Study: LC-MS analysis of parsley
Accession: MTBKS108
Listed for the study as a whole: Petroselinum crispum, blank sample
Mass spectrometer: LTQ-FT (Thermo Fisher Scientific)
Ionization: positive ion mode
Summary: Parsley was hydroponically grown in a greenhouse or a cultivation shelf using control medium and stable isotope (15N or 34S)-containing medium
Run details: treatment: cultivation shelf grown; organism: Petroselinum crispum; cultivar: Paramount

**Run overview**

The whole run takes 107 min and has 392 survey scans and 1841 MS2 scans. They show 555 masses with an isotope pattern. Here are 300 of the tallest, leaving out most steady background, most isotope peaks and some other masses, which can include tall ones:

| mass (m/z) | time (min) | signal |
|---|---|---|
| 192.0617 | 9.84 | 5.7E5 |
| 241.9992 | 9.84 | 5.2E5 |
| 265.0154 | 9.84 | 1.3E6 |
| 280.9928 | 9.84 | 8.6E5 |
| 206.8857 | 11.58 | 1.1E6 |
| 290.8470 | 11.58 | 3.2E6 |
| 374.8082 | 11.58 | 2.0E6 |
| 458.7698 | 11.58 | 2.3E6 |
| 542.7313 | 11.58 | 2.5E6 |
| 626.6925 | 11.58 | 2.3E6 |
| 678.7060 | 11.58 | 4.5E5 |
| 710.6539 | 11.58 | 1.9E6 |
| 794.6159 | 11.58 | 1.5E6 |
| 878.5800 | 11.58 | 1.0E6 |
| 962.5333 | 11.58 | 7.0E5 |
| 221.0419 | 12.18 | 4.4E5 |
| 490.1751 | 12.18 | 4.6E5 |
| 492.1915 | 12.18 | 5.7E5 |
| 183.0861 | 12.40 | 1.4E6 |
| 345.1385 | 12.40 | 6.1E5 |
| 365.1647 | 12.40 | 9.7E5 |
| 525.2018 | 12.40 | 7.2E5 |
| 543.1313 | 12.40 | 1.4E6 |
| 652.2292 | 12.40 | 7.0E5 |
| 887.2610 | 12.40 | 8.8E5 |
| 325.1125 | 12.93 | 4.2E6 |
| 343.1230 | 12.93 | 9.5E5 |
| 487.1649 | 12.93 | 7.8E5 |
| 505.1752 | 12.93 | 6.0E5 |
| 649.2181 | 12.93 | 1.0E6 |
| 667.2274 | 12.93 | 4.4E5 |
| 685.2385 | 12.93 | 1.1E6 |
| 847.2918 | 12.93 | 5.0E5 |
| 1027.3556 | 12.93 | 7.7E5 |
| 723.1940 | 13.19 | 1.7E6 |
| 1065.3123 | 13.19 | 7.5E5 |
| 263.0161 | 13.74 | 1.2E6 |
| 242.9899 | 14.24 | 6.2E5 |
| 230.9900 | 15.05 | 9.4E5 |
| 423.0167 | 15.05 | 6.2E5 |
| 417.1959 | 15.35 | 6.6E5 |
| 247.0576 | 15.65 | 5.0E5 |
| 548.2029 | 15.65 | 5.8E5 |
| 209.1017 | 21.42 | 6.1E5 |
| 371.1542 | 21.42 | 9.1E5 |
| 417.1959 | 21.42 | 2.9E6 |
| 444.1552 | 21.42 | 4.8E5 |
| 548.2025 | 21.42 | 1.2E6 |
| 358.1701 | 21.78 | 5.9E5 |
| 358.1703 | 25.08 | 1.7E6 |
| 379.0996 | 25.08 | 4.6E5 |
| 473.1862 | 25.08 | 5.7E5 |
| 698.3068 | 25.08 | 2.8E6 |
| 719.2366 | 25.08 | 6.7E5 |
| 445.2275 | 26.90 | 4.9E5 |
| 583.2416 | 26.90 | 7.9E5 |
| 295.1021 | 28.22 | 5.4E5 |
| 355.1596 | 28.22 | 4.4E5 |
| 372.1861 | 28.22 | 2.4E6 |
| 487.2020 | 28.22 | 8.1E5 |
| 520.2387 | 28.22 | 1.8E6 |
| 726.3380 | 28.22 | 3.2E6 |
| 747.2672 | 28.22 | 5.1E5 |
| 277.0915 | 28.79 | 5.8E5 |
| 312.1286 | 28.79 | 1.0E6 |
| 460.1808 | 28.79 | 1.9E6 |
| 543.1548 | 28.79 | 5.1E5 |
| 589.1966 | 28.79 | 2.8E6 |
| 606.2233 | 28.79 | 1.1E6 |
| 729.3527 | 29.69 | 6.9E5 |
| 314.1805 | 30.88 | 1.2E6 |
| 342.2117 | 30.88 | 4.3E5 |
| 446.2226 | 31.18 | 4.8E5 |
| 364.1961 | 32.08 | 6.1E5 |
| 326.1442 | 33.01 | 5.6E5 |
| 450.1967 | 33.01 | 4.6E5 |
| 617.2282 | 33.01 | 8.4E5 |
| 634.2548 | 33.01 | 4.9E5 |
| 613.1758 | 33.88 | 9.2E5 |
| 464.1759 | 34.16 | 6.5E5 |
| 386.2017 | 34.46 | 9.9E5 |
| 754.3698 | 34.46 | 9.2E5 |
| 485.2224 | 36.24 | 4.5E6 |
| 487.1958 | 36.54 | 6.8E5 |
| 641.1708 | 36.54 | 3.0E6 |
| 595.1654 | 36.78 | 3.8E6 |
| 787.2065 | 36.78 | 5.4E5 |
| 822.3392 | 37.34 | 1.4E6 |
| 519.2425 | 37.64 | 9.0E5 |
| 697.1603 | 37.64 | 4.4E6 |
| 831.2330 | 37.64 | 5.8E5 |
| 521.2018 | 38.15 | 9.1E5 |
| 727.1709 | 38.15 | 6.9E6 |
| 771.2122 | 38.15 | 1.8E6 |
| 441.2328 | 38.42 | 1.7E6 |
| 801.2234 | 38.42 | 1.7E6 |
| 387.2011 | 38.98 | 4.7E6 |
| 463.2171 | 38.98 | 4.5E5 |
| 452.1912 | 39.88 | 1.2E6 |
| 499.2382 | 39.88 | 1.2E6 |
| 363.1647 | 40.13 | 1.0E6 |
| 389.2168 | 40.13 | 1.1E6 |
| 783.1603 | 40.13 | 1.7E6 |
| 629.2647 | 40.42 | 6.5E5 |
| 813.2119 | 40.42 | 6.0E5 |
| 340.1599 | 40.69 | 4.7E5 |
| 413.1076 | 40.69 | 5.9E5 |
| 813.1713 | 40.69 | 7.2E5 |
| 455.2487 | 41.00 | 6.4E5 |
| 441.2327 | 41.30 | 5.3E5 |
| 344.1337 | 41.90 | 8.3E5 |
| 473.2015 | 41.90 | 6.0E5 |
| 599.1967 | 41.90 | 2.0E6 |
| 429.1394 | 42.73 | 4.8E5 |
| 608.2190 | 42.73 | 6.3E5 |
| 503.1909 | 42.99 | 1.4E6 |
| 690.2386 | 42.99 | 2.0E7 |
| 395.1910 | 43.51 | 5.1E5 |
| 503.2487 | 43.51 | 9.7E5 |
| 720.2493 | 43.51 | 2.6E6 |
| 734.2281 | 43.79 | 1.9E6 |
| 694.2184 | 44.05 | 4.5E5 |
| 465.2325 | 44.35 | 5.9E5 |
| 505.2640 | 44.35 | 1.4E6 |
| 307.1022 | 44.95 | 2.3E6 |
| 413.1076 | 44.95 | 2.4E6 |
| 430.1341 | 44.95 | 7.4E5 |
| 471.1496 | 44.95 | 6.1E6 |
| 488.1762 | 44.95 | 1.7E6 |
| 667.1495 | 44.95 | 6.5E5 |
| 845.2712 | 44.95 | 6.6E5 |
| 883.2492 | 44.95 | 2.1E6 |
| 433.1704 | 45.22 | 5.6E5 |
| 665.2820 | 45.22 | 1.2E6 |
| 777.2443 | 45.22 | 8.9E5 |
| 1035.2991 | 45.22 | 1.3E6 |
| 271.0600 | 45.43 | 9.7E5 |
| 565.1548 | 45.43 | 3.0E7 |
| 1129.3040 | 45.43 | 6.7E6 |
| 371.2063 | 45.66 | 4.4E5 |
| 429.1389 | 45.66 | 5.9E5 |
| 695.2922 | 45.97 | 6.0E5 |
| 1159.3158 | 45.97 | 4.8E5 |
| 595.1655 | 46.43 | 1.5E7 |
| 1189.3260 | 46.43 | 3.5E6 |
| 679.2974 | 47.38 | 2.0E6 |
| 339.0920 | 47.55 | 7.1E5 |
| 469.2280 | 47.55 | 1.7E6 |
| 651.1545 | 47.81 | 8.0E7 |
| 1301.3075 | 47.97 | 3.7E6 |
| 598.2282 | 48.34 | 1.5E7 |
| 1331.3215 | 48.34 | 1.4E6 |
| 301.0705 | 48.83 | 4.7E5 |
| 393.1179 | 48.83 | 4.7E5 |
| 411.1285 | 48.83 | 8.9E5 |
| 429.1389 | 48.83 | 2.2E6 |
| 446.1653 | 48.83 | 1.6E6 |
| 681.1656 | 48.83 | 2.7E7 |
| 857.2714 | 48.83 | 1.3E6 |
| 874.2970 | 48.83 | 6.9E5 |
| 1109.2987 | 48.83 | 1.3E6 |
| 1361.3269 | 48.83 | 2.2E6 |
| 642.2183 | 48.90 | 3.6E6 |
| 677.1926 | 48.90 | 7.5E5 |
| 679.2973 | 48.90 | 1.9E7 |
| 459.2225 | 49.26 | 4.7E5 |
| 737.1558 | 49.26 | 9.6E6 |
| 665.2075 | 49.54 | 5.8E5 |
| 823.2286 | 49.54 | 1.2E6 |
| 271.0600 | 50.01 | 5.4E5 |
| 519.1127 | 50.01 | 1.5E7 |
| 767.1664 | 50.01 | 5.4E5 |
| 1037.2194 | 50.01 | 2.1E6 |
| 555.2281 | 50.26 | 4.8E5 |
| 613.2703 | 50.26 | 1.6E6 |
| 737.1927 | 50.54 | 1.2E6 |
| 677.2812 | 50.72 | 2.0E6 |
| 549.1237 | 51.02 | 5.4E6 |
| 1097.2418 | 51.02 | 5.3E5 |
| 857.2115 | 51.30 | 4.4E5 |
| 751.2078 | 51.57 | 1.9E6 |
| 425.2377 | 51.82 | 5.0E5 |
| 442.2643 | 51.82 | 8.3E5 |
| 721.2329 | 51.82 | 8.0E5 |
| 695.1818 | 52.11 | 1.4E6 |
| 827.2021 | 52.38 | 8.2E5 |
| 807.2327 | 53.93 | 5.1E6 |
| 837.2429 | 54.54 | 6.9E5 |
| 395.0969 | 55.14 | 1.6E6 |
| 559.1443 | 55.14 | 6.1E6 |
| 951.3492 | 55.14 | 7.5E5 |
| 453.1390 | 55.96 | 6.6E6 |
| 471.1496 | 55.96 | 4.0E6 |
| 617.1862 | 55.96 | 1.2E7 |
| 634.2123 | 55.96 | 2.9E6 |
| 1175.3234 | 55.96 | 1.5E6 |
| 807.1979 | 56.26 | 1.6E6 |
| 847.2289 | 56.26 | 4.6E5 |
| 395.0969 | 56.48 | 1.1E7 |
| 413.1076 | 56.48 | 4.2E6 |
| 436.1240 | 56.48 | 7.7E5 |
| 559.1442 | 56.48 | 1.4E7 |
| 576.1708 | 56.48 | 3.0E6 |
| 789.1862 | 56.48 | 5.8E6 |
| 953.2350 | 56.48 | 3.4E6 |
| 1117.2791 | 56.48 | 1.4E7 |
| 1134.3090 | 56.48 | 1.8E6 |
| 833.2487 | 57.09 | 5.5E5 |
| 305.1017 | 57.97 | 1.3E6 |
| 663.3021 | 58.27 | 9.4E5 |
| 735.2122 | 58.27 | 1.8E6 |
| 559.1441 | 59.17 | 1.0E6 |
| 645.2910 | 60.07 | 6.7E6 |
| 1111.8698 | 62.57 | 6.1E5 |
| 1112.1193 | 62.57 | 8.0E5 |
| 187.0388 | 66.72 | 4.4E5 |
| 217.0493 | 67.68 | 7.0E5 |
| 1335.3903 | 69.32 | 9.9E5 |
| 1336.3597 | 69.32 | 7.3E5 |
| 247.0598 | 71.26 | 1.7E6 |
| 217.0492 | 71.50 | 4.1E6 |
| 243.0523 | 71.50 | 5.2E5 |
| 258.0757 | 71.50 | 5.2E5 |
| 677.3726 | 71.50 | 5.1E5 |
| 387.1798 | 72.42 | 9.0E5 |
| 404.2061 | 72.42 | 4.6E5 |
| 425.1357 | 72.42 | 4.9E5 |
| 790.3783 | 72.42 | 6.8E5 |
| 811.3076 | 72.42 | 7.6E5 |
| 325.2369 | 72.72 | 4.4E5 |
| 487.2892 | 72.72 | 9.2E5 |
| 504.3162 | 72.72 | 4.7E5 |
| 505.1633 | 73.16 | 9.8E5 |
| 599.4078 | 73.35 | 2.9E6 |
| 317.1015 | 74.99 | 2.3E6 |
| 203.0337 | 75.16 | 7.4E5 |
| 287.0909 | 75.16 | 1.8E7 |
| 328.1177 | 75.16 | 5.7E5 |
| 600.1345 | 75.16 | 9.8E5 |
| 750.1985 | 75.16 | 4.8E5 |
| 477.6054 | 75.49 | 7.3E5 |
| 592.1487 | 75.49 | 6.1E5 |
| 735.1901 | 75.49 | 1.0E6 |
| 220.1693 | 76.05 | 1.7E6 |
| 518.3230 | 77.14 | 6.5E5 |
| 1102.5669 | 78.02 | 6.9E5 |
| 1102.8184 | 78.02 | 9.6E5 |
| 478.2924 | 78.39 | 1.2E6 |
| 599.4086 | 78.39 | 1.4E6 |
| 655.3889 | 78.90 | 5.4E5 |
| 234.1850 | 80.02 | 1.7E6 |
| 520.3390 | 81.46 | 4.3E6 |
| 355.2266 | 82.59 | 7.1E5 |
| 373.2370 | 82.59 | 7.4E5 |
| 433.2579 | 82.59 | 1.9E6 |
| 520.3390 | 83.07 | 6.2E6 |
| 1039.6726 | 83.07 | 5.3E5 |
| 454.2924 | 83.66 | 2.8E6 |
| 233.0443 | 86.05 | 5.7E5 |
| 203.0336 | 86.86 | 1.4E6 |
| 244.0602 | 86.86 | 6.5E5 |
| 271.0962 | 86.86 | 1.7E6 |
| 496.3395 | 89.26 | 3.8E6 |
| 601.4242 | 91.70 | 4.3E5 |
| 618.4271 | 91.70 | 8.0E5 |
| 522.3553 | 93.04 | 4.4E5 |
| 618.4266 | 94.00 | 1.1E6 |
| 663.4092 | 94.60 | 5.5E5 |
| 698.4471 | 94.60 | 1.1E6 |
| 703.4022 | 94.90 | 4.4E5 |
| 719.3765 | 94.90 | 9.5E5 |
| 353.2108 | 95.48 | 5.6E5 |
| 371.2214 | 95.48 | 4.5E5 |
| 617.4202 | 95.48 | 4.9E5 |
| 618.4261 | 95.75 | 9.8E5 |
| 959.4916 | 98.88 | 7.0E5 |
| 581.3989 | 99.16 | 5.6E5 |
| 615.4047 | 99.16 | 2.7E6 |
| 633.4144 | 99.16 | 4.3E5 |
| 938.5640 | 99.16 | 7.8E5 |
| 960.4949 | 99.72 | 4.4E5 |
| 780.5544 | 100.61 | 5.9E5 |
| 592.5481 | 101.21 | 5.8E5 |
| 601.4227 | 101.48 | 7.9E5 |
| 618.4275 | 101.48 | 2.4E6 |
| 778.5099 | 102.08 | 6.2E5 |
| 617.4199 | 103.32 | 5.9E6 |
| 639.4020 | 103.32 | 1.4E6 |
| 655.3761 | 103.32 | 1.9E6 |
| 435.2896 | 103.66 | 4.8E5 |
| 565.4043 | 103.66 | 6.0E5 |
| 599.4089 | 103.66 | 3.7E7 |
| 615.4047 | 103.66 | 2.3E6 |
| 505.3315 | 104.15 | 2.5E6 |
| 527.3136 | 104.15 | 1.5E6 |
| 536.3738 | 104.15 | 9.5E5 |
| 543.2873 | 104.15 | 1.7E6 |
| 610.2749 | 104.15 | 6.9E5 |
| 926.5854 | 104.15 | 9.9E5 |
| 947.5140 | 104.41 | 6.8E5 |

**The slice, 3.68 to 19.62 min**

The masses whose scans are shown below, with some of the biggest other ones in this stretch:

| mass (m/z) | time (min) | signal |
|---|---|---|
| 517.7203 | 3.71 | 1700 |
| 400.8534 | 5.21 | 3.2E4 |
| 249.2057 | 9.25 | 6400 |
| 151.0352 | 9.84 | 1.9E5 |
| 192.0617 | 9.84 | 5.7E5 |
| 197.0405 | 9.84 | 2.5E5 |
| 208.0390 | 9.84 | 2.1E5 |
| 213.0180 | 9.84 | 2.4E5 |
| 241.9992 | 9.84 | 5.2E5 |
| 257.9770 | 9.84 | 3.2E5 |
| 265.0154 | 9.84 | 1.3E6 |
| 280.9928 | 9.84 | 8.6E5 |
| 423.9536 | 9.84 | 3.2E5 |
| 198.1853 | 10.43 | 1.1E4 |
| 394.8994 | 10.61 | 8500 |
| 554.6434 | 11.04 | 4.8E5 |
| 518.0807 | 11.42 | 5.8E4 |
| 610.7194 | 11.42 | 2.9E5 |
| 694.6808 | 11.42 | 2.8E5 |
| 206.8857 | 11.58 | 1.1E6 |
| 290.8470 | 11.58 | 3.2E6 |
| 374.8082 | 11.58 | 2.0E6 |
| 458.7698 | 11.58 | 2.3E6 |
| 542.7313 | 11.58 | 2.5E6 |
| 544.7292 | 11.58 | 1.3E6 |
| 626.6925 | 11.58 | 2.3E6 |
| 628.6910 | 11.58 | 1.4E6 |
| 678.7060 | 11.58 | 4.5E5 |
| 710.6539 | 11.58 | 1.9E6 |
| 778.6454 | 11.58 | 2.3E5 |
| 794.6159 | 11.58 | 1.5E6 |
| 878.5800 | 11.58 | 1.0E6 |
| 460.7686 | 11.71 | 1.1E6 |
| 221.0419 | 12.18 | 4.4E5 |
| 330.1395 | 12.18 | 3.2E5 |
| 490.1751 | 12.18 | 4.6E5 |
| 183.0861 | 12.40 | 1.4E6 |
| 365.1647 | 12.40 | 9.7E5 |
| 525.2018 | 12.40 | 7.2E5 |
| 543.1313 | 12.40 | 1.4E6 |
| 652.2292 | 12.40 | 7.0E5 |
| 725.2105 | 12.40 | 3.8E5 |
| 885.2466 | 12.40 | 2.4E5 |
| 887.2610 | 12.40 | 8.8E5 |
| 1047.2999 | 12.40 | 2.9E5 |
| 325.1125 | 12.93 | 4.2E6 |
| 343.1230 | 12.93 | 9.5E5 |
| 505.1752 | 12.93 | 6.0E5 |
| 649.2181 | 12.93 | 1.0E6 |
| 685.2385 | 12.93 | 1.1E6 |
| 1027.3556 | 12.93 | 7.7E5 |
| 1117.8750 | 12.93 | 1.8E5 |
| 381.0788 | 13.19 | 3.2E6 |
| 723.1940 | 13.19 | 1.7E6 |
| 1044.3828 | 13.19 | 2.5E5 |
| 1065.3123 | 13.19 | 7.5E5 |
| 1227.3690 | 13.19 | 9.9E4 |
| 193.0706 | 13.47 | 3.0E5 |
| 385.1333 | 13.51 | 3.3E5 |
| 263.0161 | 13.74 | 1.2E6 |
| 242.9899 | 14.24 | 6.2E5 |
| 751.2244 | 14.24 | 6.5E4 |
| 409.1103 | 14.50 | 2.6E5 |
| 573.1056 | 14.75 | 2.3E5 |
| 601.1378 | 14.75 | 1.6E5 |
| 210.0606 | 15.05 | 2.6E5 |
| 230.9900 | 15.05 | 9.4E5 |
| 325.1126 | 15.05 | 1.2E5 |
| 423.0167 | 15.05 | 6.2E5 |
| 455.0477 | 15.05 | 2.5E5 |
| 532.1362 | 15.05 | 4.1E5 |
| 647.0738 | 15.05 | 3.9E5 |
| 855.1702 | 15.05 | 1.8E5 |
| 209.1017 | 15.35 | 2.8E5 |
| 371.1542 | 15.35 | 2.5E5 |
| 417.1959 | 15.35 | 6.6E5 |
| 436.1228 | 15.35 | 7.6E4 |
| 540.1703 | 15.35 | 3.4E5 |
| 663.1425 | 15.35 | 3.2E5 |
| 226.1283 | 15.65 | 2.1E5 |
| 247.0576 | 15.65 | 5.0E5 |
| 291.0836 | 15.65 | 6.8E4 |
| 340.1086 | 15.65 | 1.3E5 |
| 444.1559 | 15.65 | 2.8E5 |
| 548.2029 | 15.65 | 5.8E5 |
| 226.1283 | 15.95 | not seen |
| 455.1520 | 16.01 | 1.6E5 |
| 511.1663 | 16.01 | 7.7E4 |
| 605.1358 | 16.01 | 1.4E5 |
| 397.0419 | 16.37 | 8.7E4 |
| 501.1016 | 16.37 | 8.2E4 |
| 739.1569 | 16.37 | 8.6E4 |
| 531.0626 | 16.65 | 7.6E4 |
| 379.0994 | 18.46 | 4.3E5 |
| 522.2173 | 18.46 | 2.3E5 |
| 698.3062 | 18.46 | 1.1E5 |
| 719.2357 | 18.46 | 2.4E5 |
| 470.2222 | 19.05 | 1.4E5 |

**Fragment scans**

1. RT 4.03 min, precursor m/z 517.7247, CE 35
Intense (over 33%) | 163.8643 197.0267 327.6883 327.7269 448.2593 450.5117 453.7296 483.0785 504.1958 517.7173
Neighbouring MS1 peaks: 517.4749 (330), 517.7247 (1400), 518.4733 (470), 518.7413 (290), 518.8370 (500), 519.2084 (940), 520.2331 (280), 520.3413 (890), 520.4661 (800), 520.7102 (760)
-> Likely inorganic or metal-containing ion.

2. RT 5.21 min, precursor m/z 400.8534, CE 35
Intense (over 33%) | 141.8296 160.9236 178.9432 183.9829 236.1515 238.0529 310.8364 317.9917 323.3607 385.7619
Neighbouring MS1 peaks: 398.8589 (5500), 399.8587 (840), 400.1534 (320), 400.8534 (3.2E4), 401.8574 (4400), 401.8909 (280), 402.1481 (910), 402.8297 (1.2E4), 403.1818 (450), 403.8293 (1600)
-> Likely inorganic or metal-containing ion.

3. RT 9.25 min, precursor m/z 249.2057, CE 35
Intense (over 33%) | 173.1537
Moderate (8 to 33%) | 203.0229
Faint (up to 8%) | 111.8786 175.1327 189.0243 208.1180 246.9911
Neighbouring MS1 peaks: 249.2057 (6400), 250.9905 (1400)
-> C13H29O4+; most likely C13H28O4 as [M+H]+. No structure assigned. Likely class: Organooxygen compounds. A better scan would help confirm this.

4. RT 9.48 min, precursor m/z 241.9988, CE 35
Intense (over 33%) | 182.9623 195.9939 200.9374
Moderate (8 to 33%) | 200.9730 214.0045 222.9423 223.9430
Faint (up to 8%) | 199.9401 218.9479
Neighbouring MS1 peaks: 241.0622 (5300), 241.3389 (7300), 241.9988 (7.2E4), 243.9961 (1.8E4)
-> Likely inorganic or metal-containing ion.

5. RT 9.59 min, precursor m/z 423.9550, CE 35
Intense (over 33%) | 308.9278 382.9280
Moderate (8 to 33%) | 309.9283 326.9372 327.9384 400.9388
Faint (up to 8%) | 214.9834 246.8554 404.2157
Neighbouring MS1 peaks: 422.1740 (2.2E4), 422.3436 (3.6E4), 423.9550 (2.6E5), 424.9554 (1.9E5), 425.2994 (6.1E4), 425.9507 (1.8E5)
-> Likely inorganic or metal-containing ion.

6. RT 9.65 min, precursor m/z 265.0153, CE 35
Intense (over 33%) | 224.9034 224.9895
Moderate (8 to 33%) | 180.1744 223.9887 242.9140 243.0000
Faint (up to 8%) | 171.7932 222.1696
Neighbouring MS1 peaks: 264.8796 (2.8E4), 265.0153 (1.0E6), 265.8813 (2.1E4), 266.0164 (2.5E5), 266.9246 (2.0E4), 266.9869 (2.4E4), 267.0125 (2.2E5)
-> Likely inorganic or metal-containing ion.

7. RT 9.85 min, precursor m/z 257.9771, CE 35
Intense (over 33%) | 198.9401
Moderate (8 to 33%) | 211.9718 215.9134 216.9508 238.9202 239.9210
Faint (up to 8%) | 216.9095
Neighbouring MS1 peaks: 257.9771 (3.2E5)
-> Likely inorganic or metal-containing ion.

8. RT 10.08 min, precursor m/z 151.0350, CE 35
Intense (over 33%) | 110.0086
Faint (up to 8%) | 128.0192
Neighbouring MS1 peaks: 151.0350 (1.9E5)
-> Formula candidates: C3H7N2O5+ 0.08.

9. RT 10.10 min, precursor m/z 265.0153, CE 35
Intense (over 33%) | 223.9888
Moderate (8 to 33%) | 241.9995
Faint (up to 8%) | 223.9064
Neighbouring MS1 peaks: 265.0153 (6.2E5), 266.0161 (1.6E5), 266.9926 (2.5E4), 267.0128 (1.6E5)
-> Likely inorganic or metal-containing ion. A better scan would help confirm this.

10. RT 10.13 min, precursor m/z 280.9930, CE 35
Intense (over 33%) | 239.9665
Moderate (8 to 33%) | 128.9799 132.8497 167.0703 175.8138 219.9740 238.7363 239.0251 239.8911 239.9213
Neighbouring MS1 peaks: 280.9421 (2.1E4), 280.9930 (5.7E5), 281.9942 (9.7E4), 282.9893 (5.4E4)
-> Likely inorganic or metal-containing ion.

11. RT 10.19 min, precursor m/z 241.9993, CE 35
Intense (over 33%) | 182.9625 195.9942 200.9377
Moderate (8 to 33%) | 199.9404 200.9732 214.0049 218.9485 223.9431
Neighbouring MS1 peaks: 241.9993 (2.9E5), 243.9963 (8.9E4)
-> Likely inorganic or metal-containing ion.

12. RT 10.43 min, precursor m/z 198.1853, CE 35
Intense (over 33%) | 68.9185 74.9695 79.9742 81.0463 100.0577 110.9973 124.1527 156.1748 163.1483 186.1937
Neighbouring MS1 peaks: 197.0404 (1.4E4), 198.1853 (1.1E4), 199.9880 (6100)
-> Neutral losses: H2O + NH3 to 163.1483, C2H2O to 156.1748. Peaks explained: 163.1483 C12H19+, 156.1748 C10H22N+. Tentative composition C12H24NO+. Some main peaks are unassigned, so the spectrum may be mixed.

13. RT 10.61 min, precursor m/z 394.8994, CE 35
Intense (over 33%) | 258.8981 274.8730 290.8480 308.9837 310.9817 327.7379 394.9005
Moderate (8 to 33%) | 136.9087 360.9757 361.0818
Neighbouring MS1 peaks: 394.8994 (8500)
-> Likely inorganic or metal-containing ion.

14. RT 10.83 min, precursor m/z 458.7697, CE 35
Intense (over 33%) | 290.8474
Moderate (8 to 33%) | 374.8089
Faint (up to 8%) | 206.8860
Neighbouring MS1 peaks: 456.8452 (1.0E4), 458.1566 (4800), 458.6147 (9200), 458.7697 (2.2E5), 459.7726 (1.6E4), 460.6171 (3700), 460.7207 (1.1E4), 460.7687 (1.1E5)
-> Likely inorganic or metal-containing ion. A better scan would help confirm this.

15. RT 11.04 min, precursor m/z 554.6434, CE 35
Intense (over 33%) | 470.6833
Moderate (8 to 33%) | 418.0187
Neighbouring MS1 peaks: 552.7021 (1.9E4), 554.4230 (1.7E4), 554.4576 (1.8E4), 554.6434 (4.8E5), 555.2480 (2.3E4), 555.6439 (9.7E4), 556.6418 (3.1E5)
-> Likely inorganic or metal-containing ion.

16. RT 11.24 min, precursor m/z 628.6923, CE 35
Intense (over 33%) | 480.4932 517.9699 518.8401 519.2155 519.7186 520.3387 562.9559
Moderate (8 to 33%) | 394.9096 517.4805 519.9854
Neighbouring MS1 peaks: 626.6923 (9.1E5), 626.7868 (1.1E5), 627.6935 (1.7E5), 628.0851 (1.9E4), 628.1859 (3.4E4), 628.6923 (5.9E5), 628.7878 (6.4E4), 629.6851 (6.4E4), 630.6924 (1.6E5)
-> Likely inorganic or metal-containing ion. A better scan would help confirm this.

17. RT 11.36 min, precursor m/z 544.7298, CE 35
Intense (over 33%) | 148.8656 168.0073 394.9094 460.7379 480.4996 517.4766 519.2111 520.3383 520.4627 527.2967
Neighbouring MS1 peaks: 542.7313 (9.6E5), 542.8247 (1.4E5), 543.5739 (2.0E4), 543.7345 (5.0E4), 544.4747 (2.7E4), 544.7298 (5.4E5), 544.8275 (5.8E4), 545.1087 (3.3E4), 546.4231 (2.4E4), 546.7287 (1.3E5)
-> Likely inorganic or metal-containing ion. A better scan would help confirm this.

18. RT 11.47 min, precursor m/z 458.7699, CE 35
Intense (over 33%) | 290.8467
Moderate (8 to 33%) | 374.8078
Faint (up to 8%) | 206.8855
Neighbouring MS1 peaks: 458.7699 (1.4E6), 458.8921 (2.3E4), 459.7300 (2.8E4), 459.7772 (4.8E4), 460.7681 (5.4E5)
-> Likely inorganic or metal-containing ion. A better scan would help confirm this.

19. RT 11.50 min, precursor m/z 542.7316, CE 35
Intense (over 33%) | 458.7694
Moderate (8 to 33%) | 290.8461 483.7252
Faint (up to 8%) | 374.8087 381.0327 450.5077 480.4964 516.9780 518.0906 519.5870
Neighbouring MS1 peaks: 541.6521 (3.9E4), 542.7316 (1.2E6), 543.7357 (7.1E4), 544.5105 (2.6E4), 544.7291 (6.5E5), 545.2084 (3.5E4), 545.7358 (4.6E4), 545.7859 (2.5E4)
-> Likely inorganic or metal-containing ion.

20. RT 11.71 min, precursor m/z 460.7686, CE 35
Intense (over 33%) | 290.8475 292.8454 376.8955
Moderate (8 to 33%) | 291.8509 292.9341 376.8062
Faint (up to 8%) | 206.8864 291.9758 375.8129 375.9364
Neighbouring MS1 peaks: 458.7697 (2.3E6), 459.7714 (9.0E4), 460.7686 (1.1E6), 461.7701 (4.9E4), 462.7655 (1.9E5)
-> Likely inorganic or metal-containing ion.

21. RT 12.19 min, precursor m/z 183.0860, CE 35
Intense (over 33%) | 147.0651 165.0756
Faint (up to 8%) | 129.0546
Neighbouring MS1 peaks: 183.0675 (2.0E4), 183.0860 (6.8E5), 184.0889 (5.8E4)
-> Neutral losses: H2O to 165.0756, 2 H2O to 147.0651. Fragments: 165.0756 C6H13O5+, 147.0651 C6H11O4+, 129.0546 C6H9O3+. [M+H]+ of C6H14O6; a weak lead is Mannitol, OCC(O)C(O)C(O)C(O)CO or something close to it.
Ranked candidates for C6H14O6 [M+H]+:
  33% Mannitol, OCC(O)C(O)C(O)C(O)CO
  67% something else

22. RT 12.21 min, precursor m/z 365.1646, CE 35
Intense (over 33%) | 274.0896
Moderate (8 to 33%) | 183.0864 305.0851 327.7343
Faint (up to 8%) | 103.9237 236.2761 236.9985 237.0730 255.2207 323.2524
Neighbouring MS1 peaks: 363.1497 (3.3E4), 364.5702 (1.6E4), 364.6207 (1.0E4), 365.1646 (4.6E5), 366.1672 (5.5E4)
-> Elutes with scan 21, and together they fit one molecule, C6H14O6, as [M+H]+ there and [2M+H]+ here. [2M+H]+ of C6H14O6; a weak lead is Mannitol, OCC(O)C(O)C(O)C(O)CO or something close to it. Another ion of the same compound would help confirm this.

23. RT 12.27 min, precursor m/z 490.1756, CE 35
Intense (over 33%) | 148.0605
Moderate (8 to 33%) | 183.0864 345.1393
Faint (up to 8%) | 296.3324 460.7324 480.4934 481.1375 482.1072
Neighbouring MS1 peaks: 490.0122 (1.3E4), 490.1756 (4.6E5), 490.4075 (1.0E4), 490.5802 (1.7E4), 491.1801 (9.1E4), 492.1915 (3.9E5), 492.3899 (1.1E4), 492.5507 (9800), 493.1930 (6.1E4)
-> Formula candidates: C17H32NO15+ 0.60; C21H34NO8P2+ 0.36.

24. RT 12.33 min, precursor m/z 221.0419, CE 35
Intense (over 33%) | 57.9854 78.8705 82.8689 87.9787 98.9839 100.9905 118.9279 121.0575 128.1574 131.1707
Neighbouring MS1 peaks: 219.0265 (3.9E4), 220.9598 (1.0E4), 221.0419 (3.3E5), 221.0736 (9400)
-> Likely inorganic or metal-containing ion.

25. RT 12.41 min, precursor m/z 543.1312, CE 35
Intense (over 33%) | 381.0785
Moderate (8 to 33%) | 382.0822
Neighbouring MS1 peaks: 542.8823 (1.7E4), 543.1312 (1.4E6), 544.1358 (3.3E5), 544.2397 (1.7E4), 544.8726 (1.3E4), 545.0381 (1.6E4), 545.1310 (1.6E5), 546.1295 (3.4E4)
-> Neutral losses: C6H10O5 to 381.0785. Tentative composition C21H28NaO15+.

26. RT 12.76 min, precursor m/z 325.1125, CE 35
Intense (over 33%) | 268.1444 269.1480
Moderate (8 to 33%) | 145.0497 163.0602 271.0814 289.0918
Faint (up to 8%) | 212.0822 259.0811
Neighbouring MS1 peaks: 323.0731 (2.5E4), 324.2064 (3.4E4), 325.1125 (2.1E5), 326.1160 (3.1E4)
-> Neutral losses: 2 H2O to 289.0918, C6H12O6 to 145.0497. Tentative composition C12H21O10+. The call may need more than this one scan. Some main peaks are unassigned, so the spectrum may be mixed.

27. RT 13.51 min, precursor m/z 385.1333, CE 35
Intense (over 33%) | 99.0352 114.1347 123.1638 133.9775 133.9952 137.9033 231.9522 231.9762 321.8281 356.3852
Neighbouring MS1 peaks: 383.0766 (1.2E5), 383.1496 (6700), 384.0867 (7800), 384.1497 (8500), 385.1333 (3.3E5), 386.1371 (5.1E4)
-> Tentative composition C14H25O12+. A better scan would help confirm this. Some main peaks are unassigned, so the spectrum may be mixed.

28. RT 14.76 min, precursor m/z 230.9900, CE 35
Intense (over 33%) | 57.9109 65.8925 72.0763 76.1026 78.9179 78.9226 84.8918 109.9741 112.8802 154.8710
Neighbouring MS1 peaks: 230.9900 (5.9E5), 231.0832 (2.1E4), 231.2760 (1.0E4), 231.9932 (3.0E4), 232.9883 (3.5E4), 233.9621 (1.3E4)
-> Likely inorganic or metal-containing ion.

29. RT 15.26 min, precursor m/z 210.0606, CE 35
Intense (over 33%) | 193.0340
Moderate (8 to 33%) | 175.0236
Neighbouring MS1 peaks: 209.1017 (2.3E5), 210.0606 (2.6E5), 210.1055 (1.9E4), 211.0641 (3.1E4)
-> Fragment formulas: 193.0340 C6H9O7+, 175.0236 C6H7O6+. Composition C6H12NO7+; not identified further.

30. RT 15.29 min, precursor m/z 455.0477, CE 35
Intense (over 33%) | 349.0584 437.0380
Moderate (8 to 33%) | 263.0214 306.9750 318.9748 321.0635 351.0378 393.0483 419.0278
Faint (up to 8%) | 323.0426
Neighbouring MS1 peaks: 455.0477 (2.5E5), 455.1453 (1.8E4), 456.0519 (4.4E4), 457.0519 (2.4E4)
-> Neutral losses: H2O to 437.0380, 2 H2O to 419.0278. Formula candidates: C15H19O14S+ 0.21.

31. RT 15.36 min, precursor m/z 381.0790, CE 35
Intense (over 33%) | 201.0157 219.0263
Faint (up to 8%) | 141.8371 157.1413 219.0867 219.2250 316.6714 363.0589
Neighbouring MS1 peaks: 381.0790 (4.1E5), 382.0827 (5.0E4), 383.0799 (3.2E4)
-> Neutral losses: C6H10O5 to 219.0263, C6H12O6 to 201.0157. Tentative composition C12H22KO11+. Another ion of the same compound would help confirm this.

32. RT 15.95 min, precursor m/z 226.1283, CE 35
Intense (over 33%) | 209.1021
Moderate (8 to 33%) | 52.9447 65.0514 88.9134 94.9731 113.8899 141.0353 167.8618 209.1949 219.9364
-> Neutral losses: NH3 to 209.1021. Tentative composition C8H20NO6+. Some main peaks are unassigned, so the spectrum may be mixed.

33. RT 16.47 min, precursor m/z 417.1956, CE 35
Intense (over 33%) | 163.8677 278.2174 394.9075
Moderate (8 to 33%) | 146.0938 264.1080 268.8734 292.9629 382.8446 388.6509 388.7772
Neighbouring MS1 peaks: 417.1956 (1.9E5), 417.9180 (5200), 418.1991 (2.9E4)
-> No annotation.

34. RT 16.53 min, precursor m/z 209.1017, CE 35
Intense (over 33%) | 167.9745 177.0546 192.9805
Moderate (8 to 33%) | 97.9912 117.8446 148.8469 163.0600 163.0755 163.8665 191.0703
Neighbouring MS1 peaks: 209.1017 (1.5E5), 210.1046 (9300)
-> Neutral losses: C2H6O to 163.0600. Tentative composition C8H17O6+. Some main peaks are unassigned, so the spectrum may be mixed.

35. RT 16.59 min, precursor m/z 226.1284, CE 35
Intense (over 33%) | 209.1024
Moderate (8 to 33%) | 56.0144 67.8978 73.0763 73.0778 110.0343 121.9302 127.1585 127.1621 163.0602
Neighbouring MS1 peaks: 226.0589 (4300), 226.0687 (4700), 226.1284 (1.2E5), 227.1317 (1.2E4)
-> Neutral losses: NH3 to 209.1024. Tentative composition C8H20NO6+.

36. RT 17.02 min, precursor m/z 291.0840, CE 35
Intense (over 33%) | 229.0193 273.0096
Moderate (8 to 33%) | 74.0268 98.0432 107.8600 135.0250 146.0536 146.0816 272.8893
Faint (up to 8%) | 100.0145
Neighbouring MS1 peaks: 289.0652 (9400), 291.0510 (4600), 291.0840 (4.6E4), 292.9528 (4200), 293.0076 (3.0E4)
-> No confident match or formula.

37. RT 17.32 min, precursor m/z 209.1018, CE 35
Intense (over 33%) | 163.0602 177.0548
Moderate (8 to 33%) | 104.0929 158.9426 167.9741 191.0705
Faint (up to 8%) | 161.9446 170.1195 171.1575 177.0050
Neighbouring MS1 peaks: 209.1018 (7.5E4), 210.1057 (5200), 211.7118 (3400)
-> Neutral losses: C2H6O to 163.0602. Tentative composition C8H17O6+.
Ranked candidates for C8H16O6 [M+H]+:
  17% Eleutheroside C, CCOC1OC(CO)C(O)C(O)C1O
  83% something else

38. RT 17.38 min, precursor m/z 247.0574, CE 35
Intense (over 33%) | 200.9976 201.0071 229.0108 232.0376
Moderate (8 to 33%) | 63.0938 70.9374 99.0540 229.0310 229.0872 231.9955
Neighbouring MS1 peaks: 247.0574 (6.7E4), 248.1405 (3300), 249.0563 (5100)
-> Tentative composition C8H16KO6+. Another ion of the same compound would help confirm this. Some main peaks are unassigned, so the spectrum may be mixed.

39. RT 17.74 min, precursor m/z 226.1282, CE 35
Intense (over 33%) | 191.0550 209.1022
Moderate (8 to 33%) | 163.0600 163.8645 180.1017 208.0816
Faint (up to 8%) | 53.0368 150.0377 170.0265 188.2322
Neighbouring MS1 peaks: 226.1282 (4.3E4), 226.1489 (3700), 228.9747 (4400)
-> Neutral losses: NH3 to 209.1022. Peaks explained: 209.1022 C8H17O6+, 163.0600 C6H11O5+. Tentative composition C8H20NO6+.

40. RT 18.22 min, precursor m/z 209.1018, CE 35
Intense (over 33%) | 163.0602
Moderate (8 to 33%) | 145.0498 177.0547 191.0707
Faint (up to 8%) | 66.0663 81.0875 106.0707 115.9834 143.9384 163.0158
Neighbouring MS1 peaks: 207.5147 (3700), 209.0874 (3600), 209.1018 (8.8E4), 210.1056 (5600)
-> Neutral losses: C2H6O to 163.0602. Fragment formulas: 163.0602 C6H11O5+, 145.0498 C6H9O4+. C8H17O6+; most likely C8H16O6 as [M+H]+. No structure assigned.
Ranked candidates for C8H16O6 [M+H]+:
  38% Eleutheroside C, CCOC1OC(CO)C(O)C(O)C1O
  5% Ethyl alpha-fructofuranoside, CCOC1(CO)OC(CO)C(O)C1O
  57% something else

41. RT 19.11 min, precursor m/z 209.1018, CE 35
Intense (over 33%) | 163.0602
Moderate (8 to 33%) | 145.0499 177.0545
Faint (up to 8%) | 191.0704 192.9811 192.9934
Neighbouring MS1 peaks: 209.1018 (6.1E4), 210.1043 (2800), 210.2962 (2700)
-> Neutral losses: C2H6O to 163.0602. C8H17O6+; most likely C8H16O6 as [M+H]+. No structure assigned.
Ranked candidates for C8H16O6 [M+H]+:
  38% Eleutheroside C, CCOC1OC(CO)C(O)C(O)C1O
  6% Ethyl alpha-fructofuranoside, CCOC1(CO)OC(CO)C(O)C1O
  56% something else

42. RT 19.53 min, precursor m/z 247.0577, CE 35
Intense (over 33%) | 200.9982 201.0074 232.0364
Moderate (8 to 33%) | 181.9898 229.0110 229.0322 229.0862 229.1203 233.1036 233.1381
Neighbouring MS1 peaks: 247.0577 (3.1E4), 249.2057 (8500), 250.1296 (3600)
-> Tentative composition C8H16KO6+. Another ion of the same compound would help confirm this. Some main peaks are unassigned, so the spectrum may be mixed.

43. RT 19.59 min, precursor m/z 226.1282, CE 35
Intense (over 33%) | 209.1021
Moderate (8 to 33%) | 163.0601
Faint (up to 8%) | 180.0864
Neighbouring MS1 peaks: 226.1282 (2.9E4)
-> Neutral losses: NH3 to 209.1021. Assigned ions: 209.1021 C8H17O6+, 163.0601 C6H11O5+. Tentative composition C8H20NO6+.

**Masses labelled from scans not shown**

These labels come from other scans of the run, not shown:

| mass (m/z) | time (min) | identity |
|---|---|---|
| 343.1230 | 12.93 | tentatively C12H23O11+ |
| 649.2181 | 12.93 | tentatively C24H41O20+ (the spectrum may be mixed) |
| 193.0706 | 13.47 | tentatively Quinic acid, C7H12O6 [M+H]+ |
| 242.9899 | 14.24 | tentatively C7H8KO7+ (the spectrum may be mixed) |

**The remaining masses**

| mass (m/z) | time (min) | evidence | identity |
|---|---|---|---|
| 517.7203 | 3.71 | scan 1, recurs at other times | probably an inorganic or metal-containing ion (perhaps background, or a peak's tail) |
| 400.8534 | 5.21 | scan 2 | probably an inorganic or metal-containing ion |
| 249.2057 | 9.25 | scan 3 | probably C13H28O4 [M+H]+ |
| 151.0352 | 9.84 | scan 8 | not assigned |
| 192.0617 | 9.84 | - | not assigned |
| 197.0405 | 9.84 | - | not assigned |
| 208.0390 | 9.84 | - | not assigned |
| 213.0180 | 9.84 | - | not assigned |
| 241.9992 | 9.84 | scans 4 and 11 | probably an inorganic or metal-containing ion |
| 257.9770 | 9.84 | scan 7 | probably an inorganic or metal-containing ion |
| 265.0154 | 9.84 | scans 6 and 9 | probably an inorganic or metal-containing ion |
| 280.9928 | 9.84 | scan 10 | probably an inorganic or metal-containing ion |
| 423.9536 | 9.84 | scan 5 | probably an inorganic or metal-containing ion |
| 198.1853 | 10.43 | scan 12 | tentatively C12H24NO+ (the spectrum may be mixed) |
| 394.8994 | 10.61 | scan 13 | probably an inorganic or metal-containing ion |
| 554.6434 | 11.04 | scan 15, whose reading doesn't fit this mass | not assigned |
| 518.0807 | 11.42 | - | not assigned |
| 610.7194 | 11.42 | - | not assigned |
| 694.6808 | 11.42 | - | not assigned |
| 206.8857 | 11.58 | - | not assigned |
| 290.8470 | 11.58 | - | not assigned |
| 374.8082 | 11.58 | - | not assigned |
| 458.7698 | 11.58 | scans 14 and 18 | probably an inorganic or metal-containing ion |
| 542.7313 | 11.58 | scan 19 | probably an inorganic or metal-containing ion |
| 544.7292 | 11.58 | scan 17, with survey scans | probably an isotope peak of 542.7313 |
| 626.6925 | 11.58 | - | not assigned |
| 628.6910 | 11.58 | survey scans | probably an isotope peak of 626.6925 |
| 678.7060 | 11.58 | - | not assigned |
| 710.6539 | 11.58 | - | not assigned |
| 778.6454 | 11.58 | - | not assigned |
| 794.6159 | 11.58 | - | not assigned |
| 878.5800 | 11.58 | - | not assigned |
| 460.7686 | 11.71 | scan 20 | probably an inorganic or metal-containing ion |
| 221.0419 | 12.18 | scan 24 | probably an inorganic or metal-containing ion |
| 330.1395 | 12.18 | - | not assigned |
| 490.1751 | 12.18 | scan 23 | not assigned |
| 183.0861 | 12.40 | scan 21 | tentatively Mannitol or an isomer, C6H14O6 [M+H]+ |
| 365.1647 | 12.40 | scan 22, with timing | probably [2M+H]+ of the molecule that gives 183.0861 (tentatively Mannitol or an isomer) |
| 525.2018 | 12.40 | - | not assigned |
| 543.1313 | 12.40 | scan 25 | tentatively C21H28NaO15+ |
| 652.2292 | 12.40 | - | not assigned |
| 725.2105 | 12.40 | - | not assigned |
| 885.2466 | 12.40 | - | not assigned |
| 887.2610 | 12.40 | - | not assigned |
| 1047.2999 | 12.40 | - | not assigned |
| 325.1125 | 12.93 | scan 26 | tentatively C12H21O10+ (the spectrum may be mixed) |
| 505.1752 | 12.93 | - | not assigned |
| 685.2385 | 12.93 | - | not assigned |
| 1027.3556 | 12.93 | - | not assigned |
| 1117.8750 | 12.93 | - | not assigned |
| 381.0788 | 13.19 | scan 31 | tentatively C12H22KO11+ |
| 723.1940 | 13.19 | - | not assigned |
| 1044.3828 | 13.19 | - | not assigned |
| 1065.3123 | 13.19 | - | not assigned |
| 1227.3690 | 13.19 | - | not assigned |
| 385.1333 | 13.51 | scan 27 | tentatively C14H25O12+ (the spectrum may be mixed) |
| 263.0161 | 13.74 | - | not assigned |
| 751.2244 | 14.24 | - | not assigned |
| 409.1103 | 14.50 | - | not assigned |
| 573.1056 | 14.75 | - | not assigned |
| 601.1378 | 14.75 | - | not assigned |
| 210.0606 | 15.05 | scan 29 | C6H12NO7+ |
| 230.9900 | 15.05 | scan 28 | probably an inorganic or metal-containing ion |
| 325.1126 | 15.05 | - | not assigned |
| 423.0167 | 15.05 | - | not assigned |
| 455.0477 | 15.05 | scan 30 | not assigned |
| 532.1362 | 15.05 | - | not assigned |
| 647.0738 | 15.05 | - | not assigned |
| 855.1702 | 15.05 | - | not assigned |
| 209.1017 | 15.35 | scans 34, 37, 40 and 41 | probably C8H16O6 [M+H]+ |
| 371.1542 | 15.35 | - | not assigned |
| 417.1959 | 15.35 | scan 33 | not assigned |
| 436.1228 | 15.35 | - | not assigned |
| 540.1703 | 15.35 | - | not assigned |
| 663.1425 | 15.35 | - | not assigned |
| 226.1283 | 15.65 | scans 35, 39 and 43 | tentatively C8H20NO6+ |
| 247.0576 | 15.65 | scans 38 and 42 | tentatively C8H16KO6+ (the spectrum may be mixed) |
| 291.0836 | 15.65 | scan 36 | not assigned |
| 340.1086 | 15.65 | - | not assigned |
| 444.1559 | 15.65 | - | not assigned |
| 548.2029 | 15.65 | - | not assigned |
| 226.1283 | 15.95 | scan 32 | tentatively C8H20NO6+ (the spectrum may be mixed) (not in the survey scan, so doubtful) |
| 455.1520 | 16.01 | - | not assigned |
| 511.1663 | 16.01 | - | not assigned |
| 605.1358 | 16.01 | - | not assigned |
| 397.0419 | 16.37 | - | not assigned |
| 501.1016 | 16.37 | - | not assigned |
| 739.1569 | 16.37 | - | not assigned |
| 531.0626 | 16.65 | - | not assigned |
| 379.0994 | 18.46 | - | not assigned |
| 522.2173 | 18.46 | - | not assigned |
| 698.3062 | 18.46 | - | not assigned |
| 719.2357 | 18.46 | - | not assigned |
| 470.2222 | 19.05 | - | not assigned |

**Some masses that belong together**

- At 12.40 min, 2 masses probably come from one molecule, tentatively Mannitol or an isomer (C6H14O6): 183.0861 [M+H]+ and 365.1647 [2M+H]+.